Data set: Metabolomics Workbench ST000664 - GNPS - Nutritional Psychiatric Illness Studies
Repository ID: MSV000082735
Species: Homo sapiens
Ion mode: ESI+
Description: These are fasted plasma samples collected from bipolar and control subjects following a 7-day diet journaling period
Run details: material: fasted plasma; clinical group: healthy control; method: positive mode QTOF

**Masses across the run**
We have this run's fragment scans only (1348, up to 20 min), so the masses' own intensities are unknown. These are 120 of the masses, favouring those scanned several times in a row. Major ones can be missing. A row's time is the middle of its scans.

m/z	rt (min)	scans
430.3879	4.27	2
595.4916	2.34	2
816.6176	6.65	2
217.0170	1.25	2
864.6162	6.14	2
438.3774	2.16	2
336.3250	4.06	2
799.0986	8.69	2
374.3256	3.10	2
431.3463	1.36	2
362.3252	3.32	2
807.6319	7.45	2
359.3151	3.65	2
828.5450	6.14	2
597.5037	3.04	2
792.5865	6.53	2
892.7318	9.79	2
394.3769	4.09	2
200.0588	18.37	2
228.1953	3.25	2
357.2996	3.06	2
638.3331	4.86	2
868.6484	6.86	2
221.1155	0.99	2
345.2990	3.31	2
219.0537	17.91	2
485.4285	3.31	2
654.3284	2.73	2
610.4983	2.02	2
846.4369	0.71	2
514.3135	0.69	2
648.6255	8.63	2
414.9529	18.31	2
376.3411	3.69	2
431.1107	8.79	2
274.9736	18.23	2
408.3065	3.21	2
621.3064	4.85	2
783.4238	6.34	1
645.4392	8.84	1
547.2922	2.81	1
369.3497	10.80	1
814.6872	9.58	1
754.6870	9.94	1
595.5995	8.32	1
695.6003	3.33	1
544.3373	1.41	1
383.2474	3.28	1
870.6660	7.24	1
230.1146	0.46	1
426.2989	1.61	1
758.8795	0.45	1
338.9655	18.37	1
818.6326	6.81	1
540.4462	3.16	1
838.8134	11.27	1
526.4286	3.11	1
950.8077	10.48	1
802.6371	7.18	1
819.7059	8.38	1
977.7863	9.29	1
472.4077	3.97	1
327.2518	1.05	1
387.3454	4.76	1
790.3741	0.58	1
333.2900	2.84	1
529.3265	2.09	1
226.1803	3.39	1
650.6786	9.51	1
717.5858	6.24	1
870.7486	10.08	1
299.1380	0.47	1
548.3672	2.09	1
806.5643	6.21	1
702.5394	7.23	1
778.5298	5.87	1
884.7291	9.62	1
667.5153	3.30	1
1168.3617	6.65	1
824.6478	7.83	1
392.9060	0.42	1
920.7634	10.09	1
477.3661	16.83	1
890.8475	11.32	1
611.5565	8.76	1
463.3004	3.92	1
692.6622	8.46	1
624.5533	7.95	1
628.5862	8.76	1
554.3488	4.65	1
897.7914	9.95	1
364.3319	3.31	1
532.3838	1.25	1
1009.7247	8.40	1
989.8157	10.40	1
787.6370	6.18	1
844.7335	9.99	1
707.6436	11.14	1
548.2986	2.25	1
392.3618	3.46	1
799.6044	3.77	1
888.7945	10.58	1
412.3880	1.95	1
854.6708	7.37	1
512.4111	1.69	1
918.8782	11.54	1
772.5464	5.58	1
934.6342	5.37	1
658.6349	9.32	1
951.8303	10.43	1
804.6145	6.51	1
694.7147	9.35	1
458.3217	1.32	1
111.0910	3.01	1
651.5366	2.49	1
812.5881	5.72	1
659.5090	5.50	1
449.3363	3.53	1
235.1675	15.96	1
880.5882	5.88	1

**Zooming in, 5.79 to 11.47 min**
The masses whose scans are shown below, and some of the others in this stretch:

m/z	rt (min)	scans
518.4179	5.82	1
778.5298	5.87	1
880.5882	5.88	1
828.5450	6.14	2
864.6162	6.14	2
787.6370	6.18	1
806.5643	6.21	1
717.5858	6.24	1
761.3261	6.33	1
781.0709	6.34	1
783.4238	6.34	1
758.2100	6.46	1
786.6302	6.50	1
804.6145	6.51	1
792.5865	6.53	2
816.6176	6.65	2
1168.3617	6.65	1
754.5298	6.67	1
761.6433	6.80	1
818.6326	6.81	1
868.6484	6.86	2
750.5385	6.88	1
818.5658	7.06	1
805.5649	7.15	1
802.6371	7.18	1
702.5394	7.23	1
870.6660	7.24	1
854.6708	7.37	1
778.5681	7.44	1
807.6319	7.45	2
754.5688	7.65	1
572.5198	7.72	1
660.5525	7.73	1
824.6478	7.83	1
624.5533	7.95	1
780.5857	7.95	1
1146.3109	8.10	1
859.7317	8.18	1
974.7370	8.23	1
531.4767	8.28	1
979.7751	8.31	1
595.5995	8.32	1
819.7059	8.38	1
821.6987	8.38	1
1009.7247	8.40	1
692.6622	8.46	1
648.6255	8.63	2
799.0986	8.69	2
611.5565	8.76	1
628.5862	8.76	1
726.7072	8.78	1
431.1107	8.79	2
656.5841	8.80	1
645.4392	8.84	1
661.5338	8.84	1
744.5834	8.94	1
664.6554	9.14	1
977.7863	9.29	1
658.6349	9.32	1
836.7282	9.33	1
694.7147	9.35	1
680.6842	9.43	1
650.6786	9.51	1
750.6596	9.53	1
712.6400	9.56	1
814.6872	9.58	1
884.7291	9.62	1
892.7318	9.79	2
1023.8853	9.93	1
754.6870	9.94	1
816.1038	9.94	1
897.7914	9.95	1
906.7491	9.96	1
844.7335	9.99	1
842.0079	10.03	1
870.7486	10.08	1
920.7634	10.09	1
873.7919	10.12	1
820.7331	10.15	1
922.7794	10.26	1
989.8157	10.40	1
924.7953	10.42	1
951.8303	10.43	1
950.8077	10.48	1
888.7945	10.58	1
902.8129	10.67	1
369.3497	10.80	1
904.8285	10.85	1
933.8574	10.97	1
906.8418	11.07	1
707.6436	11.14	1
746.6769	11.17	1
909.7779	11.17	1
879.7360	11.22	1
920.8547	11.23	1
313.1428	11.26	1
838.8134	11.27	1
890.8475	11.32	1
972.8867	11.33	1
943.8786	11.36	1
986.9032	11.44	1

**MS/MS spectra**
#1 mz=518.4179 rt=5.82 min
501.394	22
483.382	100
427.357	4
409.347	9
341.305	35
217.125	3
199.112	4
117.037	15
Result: Formula only (level 4): C32H52O4, [M+NH4]+.
Peaks:
  501.394 C32H53O4+
  483.382 C32H51O3+
  409.347 C29H45O+
  341.305 C21H41O3+
  199.112 C14H15O+

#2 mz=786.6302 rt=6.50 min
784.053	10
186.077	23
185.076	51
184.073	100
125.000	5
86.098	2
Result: Precursor ion composition C45H89NO7P+; no structure assigned.
Peaks:
  184.073 C5H15NO4P+
  125.000 C2H6O4P+

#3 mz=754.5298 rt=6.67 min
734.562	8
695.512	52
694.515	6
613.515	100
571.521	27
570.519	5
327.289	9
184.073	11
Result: The ion is C42H77NO8P+. (p = 0.99). Class: Glycerophospholipids.
Peaks:
  694.515 C40H73NO6P+
  571.521 C35H72O3P+
  327.289 C20H39O3+
  184.073 C5H15NO4P+

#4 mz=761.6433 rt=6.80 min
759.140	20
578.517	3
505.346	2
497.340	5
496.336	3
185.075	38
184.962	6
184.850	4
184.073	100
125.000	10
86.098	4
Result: Likely formula C43H89N2O6P ([M+H]+, ion C43H90N2O6P+). This scan alone may not settle the call. (p = 0.80).
Peaks:
  184.073 C5H15NO4P+
  125.000 C2H6O4P+

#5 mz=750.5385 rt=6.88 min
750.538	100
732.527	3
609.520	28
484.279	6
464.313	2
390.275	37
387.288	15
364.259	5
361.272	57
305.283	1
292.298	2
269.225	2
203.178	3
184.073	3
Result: The ion is best explained as C43H77NO7P+.
Peaks:
  750.538 C43H77NO7P+ precursor
  390.275 C20H41NO4P+
  387.288 C25H39O3+
  364.259 C18H39NO4P+
  361.272 C23H37O3+
  203.178 C15H23+
  184.073 C5H15NO4P+

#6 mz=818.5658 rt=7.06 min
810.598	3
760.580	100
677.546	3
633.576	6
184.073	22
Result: Best ion formula, uncertain: C47H81NO8P+. (p = 0.82). Class: Glycerophospholipids.
Peaks:
  760.580 C46H81O6P+•
  184.073 C5H15NO4P+

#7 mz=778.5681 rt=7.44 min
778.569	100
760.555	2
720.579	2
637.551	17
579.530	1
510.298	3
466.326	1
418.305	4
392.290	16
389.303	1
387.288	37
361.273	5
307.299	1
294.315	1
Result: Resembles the [M+H]+ spectrum of PE O-38:6 (m/z 750.5432); the precursor differs by +C2H4. Ion C45H81NO7P+, neutral C45H80NO7P. The scaffold is a hypothesis.
Peaks:
  778.569 C45H81NO7P+ precursor
  510.298 C27H45NO6P+
  392.290 C20H43NO4P+
  389.303 C25H41O3+
  387.288 C25H39O3+
  361.273 C23H37O3+
  307.299 C21H39O+

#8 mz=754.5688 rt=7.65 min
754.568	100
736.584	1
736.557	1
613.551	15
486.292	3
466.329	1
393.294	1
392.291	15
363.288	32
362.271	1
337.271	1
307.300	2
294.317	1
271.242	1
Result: C43H80NO7P, [M+H]+: PE O-38:4 or an isomer (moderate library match). Compound class: ether phosphatidylethanolamine.
Peaks:
  754.568 C43H81NO7P+ precursor
  392.291 C20H43NO4P+
  363.288 C23H39O3+
  307.300 C21H39O+
  294.317 C20H40N+

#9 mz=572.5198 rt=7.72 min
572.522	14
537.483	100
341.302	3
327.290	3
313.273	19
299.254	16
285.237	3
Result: The ion is C34H70NO5+. This scan alone may not settle the call.

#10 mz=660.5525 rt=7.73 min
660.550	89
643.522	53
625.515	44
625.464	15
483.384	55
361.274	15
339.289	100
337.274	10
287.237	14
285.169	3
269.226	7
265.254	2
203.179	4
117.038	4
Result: Precursor ion composition C41H74NO5+; no structure assigned.
Peaks:
  660.550 C41H74NO5+ precursor
  361.274 C23H37O3+
  339.289 C21H39O3+
  337.274 C21H37O3+
  287.237 C20H31O+
  269.226 C20H29+
  203.179 C15H23+

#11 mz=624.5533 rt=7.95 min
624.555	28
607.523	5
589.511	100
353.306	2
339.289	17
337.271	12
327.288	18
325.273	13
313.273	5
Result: The ion is C38H74NO5+.

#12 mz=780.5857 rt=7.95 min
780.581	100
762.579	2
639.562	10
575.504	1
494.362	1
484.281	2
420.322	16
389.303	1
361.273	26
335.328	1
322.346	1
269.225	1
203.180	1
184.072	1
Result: Level 3: C45H82NO7P | [M+H]+ | PE O-40:5 or isomer. Compound class: ether phosphatidylethanolamine.
Peaks:
  494.362 C25H53NO6P+
  484.281 C25H43NO6P+
  420.322 C22H47NO4P+
  361.273 C23H37O3+
  322.346 C22H44N+
  269.225 C20H29+
  203.180 C15H23+

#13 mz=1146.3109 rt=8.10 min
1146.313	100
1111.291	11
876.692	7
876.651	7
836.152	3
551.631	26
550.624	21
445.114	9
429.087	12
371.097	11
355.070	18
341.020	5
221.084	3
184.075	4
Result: Reads as siloxane background ion. This scan alone may not settle the call. (p = 0.93)

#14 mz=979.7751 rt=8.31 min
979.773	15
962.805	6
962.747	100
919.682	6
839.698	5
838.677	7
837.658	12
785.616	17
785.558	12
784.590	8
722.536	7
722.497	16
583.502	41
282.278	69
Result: Best ion formula, uncertain: C57H108N2O8P+. (p = 0.79). Class: Glycerophospholipids.
Peaks:
  839.698 C49H96N2O6P+
  837.658 C49H92NO7P+•
  785.616 C44H86N2O7P+
  784.590 C44H83NO8P+
  722.497 C40H71N2O7P+•
  282.278 C18H36NO+

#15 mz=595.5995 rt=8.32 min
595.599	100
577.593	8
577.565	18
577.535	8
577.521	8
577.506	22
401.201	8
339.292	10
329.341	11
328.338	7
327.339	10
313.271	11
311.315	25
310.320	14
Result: Best ion formula, uncertain: C38H77N2O2+. What was isolated is the M+2 isotope of that ion.

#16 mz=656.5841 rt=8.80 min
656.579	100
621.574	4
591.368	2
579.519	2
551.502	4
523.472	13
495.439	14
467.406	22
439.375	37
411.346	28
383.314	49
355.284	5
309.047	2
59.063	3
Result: Best ion formula, uncertain: C39H78NO6+.
Peaks:
  656.579 C39H78NO6+ precursor
  551.502 C35H67O4+
  523.472 C33H63O4+
  495.439 C31H59O4+
  411.346 C25H47O4+
  383.314 C23H43O4+
  355.284 C21H39O4+

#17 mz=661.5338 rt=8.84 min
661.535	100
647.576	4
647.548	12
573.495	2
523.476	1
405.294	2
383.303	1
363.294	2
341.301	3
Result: The ion is C39H74NaO6+. Another ion of the same compound would help confirm this.

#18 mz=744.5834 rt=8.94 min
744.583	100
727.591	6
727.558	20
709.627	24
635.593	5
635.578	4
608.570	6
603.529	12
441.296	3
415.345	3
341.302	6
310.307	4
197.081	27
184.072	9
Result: Unknown.

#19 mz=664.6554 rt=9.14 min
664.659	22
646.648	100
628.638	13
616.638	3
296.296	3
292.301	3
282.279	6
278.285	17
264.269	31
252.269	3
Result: Lipid: Cer 43:1;O2 (C43H85NO3, [M+H]+).
Peaks:
  664.659 C43H86NO3+ precursor
  646.648 C43H84NO2+
  628.638 C43H82NO+
  282.279 C18H36NO+
  278.285 C19H36N+
  264.269 C18H34N+

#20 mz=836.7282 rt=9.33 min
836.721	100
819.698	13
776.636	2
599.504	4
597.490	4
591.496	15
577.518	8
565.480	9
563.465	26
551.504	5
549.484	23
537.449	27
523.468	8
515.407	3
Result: Precursor ion composition C51H98NO7+; no structure assigned.
Peaks:
  591.496 C37H67O5+
  577.518 C37H69O4+
  565.480 C35H65O5+
  563.465 C35H63O5+
  551.504 C35H67O4+
  549.484 C35H65O4+
  537.449 C33H61O5+

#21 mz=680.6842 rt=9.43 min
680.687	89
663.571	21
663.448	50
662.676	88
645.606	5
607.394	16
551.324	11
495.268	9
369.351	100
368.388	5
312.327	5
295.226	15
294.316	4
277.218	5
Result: The ion is C44H90NO3+.

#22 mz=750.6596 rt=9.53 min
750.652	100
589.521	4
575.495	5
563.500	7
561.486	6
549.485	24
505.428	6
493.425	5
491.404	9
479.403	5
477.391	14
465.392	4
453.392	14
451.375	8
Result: Precursor ion composition C46H88NO6+; no structure assigned.
Peaks:
  589.521 C38H69O4+
  575.495 C36H65NO4+•
  561.486 C36H65O4+
  549.485 C35H65O4+
  505.428 C32H57O4+
  493.425 C31H57O4+
  465.392 C29H53O4+
  453.392 C28H53O4+

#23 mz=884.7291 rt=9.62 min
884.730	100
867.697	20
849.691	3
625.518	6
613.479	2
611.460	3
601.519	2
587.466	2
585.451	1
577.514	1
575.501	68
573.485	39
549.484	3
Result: The ion is C55H98NO7+. (p = 0.99). Class: Glycerolipids.
Peaks:
  884.730 C55H98NO7+ precursor
  625.518 C41H69O4+
  575.501 C37H67O4+
  573.485 C37H65O4+

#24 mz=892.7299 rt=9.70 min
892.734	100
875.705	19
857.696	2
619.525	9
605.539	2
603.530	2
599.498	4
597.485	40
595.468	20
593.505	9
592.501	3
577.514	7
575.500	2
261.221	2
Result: The ion is C57H98NO6+.

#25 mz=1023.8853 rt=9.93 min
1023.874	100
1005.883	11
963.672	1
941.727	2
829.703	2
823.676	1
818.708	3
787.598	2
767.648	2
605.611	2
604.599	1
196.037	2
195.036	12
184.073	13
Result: Neutral losses: H2O to 1005.883.

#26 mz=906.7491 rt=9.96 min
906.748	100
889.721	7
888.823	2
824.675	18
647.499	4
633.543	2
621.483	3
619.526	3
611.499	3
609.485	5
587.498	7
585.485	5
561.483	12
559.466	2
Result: The ion is C58H100NO6+.

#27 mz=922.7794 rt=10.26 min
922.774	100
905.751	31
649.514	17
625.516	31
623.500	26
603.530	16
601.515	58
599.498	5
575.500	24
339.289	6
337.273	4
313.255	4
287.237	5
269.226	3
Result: Formula only (level 4): ion C59H104NO6+; adduct uncertain.
Peaks:
  625.516 C41H69O4+
  339.289 C21H39O3+
  337.273 C21H37O3+
  287.237 C20H31O+
  269.226 C20H29+

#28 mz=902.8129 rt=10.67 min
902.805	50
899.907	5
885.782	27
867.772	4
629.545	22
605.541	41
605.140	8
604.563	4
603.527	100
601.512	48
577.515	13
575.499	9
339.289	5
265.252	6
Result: The ion is C57H108NO6+. (p = 1.00). Class: Glycerolipids.
Peaks:
  605.541 C38H71NO4+•
  604.563 C39H74NO3+
  603.527 C38H69NO4+•
  339.289 C21H39O3+
  265.252 C18H33O+

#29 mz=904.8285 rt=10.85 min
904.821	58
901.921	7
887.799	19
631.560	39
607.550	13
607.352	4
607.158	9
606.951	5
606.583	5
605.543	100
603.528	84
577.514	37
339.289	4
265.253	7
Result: Level 4: C57H110NO6+.
Peaks:
  606.583 C39H76NO3+
  605.543 C38H71NO4+•
  265.253 C18H33O+

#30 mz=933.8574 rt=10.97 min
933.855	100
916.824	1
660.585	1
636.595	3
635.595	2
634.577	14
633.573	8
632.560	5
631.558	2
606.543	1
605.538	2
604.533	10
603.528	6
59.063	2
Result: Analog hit: TG 55:3 | [M+NH4]+ | delta +17.0265 | +H3N. Ion formula C58H113N2O6+. The scaffold is a hypothesis.
Peaks:
  933.855 C58H113N2O6+ precursor
  636.595 C40H78NO4+
  634.577 C40H76NO4+
  606.543 C38H72NO4+

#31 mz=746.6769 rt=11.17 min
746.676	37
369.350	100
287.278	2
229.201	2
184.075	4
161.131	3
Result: [M+NH4]+ of CE 24:4, C51H84O2 (rule-based lipid annotation).
Peaks:
  746.676 C51H88NO2+ precursor
  369.350 C27H45+

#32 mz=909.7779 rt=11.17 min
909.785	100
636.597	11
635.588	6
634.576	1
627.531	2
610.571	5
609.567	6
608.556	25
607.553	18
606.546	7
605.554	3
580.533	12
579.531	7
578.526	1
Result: The ion is C57H106NaO6+. Another ion of the same compound would help confirm this.

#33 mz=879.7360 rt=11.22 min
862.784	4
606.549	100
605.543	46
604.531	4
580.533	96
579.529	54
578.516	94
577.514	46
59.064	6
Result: The ion is C55H100NaO6+. Another ion of the same compound would help confirm this.

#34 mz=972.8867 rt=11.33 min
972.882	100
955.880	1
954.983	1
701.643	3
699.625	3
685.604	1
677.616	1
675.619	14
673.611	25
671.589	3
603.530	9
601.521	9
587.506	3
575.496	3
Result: Level 4: C62H118NO6+.
Peaks:
  701.643 C46H85O4+
  699.625 C46H83O4+
  675.619 C43H81NO4+•
  673.611 C44H81O4+
  671.589 C43H77NO4+•
  601.521 C39H69O4+
  587.506 C38H67O4+
  575.496 C36H65NO4+•

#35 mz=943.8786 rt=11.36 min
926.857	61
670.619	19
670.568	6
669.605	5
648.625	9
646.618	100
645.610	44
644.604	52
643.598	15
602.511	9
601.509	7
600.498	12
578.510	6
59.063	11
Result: Best ion formula, uncertain: C61H116NO5+. What was isolated is the M+1 isotope of that ion. (p = 0.69)

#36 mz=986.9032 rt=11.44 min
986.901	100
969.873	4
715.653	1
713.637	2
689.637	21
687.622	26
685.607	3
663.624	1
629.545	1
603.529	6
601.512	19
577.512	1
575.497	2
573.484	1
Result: Precursor ion composition C63H120NO6+; no structure assigned.
Peaks:
  986.901 C63H120NO6+ precursor
  689.637 C44H83NO4+•

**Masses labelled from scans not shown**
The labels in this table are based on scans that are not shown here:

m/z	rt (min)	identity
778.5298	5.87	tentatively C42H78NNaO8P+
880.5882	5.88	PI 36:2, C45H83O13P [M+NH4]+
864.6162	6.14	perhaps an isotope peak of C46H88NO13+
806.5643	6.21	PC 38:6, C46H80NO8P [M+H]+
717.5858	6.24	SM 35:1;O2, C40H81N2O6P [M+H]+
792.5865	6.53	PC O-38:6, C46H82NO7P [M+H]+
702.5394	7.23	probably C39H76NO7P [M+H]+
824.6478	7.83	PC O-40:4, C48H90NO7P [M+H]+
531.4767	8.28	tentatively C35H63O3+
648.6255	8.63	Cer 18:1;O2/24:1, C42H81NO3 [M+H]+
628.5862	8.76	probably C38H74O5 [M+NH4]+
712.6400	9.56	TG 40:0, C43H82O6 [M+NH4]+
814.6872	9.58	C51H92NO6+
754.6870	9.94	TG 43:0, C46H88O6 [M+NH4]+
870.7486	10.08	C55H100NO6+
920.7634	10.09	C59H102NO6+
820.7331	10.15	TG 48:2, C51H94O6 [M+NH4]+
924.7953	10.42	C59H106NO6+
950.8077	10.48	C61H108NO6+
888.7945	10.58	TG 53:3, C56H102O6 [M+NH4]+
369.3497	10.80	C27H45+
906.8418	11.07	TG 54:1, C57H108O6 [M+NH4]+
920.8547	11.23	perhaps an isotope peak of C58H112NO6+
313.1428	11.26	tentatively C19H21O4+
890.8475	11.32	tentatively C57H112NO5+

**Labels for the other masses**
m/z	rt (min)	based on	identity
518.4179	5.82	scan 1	probably C32H52O4 [M+NH4]+
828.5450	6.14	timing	probably [M+Na]+ of the molecule that gives 806.5643 (PC 38:6)
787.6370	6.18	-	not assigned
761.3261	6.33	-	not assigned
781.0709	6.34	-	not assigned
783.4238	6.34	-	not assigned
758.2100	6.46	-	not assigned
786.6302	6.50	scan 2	C45H89NO7P+
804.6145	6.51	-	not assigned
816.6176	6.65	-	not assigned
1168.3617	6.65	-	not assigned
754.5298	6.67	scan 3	C42H77NO8P+
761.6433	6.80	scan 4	probably C43H89N2O6P [M+H]+
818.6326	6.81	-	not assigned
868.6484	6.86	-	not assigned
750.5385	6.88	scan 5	C43H77NO7P+
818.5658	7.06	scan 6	tentatively C47H81NO8P+
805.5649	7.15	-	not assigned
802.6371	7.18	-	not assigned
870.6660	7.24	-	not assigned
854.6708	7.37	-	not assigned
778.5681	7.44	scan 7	probably C45H80NO7P [M+H]+
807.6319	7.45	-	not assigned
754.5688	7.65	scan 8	tentatively PE O-38:4 or an isomer, C43H80NO7P [M+H]+
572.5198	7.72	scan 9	probably C34H70NO5+
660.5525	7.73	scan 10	C41H74NO5+
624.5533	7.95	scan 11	probably C38H74NO5+
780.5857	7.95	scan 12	tentatively PE O-40:5 or an isomer, C45H82NO7P [M+H]+
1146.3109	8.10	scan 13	probably a siloxane background ion
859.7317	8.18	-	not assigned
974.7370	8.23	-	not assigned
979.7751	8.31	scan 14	tentatively C57H108N2O8P+
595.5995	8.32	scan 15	perhaps an isotope peak of C38H77N2O2+
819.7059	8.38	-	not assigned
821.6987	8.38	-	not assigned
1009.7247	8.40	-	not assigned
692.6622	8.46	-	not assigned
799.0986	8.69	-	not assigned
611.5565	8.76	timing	probably [M+H]+ of the molecule that gives 628.5862 (C38H74O5)
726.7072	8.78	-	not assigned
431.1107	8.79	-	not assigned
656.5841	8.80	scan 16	tentatively C39H78NO6+
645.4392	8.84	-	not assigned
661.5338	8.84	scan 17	probably C39H74NaO6+
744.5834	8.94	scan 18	not assigned
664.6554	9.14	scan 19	Cer 43:1;O2, C43H85NO3 [M+H]+
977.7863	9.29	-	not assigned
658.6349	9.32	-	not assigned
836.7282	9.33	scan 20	C51H98NO7+
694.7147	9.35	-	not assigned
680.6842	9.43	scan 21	probably C44H90NO3+
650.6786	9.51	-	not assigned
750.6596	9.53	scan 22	C46H88NO6+
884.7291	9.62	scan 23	C55H98NO7+
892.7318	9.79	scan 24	probably C57H98NO6+
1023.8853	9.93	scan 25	not assigned
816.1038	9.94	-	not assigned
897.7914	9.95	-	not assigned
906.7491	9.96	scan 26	probably C58H100NO6+
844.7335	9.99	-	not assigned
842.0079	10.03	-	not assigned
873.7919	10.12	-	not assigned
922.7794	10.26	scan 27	C59H104NO6+
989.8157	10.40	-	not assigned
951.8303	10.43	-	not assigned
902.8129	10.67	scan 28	C57H108NO6+
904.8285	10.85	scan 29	C57H110NO6+
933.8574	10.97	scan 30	C58H113N2O6+
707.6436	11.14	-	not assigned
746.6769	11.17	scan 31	CE 24:4, C51H84O2 [M+NH4]+
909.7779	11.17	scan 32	probably C57H106NaO6+
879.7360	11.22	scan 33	probably C55H100NaO6+
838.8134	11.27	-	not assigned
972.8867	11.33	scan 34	C62H118NO6+
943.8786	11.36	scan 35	perhaps an isotope peak of C61H116NO5+
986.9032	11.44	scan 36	C63H120NO6+

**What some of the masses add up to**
- At 6.21 min, 2 masses probably come from one molecule, PC 38:6 (C46H80NO8P): 806.5643 [M+H]+ and 828.5450 [M+Na]+.
- At 8.76 min, 2 masses probably come from one molecule, C38H74O5: 628.5862 [M+NH4]+ and 611.5565 [M+H]+.